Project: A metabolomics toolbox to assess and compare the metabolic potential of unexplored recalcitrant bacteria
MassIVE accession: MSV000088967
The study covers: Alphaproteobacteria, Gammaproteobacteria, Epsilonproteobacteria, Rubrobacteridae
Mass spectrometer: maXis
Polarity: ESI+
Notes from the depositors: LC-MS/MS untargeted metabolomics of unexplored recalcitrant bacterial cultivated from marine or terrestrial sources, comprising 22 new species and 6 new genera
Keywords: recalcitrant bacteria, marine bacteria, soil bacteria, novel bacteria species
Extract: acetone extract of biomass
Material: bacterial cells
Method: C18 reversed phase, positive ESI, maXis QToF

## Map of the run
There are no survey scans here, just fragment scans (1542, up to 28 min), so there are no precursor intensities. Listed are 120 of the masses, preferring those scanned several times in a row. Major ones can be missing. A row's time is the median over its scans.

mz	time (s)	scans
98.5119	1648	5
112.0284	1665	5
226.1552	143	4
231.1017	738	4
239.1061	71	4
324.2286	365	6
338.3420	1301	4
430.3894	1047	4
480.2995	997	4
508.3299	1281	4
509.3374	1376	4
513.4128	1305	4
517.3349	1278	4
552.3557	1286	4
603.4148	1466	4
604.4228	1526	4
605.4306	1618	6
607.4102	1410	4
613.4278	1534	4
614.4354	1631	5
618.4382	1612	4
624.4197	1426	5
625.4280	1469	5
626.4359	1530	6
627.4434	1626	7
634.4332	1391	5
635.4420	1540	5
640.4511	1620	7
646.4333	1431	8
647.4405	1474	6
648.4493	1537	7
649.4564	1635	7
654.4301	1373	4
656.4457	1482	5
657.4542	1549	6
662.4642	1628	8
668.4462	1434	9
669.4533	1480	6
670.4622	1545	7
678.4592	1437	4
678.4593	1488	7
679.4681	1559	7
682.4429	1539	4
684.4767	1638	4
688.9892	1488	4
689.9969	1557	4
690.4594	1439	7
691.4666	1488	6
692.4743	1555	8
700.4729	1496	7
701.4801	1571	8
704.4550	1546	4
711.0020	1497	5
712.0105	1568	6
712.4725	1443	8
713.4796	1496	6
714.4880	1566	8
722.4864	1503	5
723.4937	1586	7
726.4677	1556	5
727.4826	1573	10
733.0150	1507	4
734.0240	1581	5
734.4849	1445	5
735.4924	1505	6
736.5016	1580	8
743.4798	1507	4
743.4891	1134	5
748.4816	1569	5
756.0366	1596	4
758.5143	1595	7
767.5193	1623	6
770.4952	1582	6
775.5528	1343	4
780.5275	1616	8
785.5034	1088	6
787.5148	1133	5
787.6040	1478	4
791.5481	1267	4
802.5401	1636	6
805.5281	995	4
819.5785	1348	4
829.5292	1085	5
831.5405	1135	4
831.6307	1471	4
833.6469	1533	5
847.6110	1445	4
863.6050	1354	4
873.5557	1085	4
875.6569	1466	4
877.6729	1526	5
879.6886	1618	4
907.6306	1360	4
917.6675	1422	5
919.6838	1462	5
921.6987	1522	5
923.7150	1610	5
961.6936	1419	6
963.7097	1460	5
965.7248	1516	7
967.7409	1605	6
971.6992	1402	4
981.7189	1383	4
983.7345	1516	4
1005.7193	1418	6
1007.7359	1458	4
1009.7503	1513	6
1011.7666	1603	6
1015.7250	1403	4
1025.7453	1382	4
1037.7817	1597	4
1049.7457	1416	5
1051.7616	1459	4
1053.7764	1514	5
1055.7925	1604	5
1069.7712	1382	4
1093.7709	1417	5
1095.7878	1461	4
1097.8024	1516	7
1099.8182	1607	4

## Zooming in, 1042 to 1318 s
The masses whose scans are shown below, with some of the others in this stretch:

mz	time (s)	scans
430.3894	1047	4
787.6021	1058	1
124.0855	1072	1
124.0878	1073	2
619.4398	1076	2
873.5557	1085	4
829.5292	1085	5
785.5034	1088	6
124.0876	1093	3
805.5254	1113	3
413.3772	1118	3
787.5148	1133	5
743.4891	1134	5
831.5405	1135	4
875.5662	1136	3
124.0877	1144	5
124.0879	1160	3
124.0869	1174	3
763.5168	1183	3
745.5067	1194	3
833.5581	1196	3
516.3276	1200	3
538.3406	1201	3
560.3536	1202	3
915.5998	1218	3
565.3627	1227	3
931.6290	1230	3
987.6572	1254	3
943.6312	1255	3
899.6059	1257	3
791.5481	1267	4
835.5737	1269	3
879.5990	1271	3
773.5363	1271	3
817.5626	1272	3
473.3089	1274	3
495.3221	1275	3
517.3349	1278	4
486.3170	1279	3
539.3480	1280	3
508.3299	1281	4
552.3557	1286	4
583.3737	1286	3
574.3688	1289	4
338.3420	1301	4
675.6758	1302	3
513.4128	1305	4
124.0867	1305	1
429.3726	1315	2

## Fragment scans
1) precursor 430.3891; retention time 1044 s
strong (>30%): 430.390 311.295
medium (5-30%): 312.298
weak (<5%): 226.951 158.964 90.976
Tentatively bis(2-hydroxyethyl)-methyl-(2-octadecanoyloxyethyl)azanium, CCCCCCCCCCCCCCCCCC(=O)OCC[N+](C)(CCO)CCO or a related isomer (C25H52NO4, [M]+). Estimated probability 0.62.

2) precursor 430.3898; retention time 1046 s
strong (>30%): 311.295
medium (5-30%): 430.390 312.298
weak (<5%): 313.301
Tentatively bis(2-hydroxyethyl)-methyl-(2-octadecanoyloxyethyl)azanium, CCCCCCCCCCCCCCCCCC(=O)OCC[N+](C)(CCO)CCO or a related isomer (C25H52NO4, [M]+). Estimated probability 0.62.

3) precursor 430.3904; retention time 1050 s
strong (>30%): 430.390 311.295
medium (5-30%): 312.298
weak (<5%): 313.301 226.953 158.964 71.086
Tentatively bis(2-hydroxyethyl)-methyl-(2-octadecanoyloxyethyl)azanium, CCCCCCCCCCCCCCCCCC(=O)OCC[N+](C)(CCO)CCO or a related isomer (C25H52NO4, [M]+). Estimated probability 0.62.

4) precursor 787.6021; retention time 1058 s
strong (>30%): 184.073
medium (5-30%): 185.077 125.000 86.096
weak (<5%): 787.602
Best ion formula, uncertain: C44H85NO8P+. What was isolated is the M+1 isotope of that ion. Estimated probability 0.61.

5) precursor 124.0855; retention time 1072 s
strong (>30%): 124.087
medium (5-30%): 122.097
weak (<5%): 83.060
Ion C6H10N3+, likely [M+H]+ of C6H9N3; structure open.

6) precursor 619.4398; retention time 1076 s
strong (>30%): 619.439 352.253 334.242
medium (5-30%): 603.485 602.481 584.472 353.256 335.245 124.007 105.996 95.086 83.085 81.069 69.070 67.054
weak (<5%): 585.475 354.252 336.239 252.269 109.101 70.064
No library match. No formula scored well. Small ions: 95.086 C7H11+, 83.085 C6H11+, 81.069 C6H9+, 69.070 C5H9+, 67.054 C5H7+.

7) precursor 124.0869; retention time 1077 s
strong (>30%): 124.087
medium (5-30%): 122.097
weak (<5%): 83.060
Best ion formula, uncertain: C6H10N3+.

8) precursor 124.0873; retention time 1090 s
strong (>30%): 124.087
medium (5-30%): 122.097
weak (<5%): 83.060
Best ion formula, uncertain: C6H10N3+.

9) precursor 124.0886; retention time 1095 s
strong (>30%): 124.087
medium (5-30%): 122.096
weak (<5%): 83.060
Best ion formula, uncertain: C6H10N3+.

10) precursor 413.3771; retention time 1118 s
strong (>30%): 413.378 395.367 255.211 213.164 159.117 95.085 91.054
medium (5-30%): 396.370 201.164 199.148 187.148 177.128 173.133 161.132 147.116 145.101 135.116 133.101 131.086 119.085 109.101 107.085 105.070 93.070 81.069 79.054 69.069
Assigned product ions: 395.367 C29H47+, 95.085 C7H11+. Ion formula C29H49O+; adduct and structure open. Estimated probability 1.00.

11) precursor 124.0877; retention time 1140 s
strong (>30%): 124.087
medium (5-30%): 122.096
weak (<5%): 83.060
Best ion formula, uncertain: C6H10N3+.

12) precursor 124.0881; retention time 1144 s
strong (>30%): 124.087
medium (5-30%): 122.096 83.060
Best ion formula, uncertain: C6H10N3+.

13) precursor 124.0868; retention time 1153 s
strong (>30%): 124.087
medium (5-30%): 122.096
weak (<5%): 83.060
Best ion formula, uncertain: C6H10N3+.

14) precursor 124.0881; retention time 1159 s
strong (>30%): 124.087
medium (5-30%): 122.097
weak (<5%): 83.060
Best ion formula, uncertain: C6H10N3+.

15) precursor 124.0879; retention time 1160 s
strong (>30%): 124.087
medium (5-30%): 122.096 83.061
Best ion formula, uncertain: C6H10N3+.

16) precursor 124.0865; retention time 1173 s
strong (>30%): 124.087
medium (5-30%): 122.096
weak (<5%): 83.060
Best ion formula, uncertain: C6H10N3+.

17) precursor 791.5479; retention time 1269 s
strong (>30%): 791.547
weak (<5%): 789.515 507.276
Best ion formula, uncertain: C40H80NaO13+. This ion alone may not settle the call.

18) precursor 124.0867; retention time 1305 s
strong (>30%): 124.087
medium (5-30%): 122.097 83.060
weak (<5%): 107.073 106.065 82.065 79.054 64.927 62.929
Best ion formula, uncertain: C6H10N3+.

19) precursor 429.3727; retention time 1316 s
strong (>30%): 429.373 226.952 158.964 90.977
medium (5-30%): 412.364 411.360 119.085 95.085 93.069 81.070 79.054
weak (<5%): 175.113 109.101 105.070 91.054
Best ion formula, uncertain: C29H49O2+.

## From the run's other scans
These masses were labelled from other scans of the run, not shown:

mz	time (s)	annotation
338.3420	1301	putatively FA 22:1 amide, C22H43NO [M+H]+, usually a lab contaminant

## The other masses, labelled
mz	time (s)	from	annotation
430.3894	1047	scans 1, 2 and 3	tentatively bis(2-hydroxyethyl)-methyl-(2-octadecanoyloxyethyl)azanium or an isomer, C25H52NO4 [M]+, usually a lab contaminant
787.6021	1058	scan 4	perhaps an isotope peak of C44H85NO8P+
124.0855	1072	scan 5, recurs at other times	probably C6H9N3 [M+H]+ (perhaps background, or a peak's tail)
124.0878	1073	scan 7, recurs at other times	tentatively C6H10N3+ (perhaps background, or a peak's tail)
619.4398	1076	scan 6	unlabelled
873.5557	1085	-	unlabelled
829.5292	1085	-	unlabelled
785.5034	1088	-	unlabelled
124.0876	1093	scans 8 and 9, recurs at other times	tentatively C6H10N3+ (perhaps background, or a peak's tail)
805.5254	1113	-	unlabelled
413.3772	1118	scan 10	C29H49O+
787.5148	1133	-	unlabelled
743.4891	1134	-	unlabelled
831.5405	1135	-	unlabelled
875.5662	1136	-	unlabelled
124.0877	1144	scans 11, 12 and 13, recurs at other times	tentatively C6H10N3+ (perhaps background, or a peak's tail)
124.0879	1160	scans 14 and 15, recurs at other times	tentatively C6H10N3+ (perhaps background, or a peak's tail)
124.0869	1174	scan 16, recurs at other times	tentatively C6H10N3+ (perhaps background, or a peak's tail)
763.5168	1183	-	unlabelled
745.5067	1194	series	likely an ethoxylated polymer, in a series 44.026 Da apart in neutral mass
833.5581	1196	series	likely an ethoxylated polymer, in a series 44.026 Da apart in neutral mass
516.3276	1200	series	likely an ethoxylated polymer, in a series 44.026 Da apart in neutral mass
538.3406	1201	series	likely an ethoxylated polymer, in a series 44.026 Da apart in neutral mass
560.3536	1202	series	likely an ethoxylated polymer, in a series 44.026 Da apart in neutral mass
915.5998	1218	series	likely an ethoxylated polymer, in a series 44.026 Da apart in neutral mass
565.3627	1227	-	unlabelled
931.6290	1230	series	likely an ethoxylated polymer, in a series 44.026 Da apart in neutral mass
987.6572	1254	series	likely an ethoxylated polymer, in a series 44.026 Da apart in neutral mass
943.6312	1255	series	likely an ethoxylated polymer, in a series 44.026 Da apart in neutral mass
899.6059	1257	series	likely an ethoxylated polymer, in a series 44.026 Da apart in neutral mass
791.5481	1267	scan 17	tentatively C40H80NaO13+
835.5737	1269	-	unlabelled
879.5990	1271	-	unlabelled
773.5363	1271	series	likely an ethoxylated polymer, in a series 44.026 Da apart in neutral mass
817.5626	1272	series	likely an ethoxylated polymer, in a series 44.026 Da apart in neutral mass
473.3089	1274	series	likely an ethoxylated polymer, in a series 44.026 Da apart in neutral mass
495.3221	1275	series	likely an ethoxylated polymer, in a series 44.026 Da apart in neutral mass
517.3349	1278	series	likely an ethoxylated polymer, in a series 44.026 Da apart in neutral mass
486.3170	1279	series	likely an ethoxylated polymer, in a series 44.026 Da apart in neutral mass
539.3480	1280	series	likely an ethoxylated polymer, in a series 44.026 Da apart in neutral mass
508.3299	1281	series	likely an ethoxylated polymer, in a series 44.026 Da apart in neutral mass
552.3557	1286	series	likely an ethoxylated polymer, in a series 44.026 Da apart in neutral mass
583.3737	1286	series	likely an ethoxylated polymer, in a series 44.026 Da apart in neutral mass
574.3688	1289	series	likely an ethoxylated polymer, in a series 44.026 Da apart in neutral mass
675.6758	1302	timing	probably [2M+H]+ of the molecule that gives 338.3420 (putatively FA 22:1 amide), usually a lab contaminant
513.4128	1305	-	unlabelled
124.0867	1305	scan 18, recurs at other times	tentatively C6H10N3+ (perhaps background, or a peak's tail)
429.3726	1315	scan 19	tentatively C29H49O2+

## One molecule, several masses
- At 1301 s, 2 masses probably come from one molecule, putatively FA 22:1 amide (C22H43NO), usually a lab contaminant: 338.3420 [M+H]+ and 675.6758 [2M+H]+.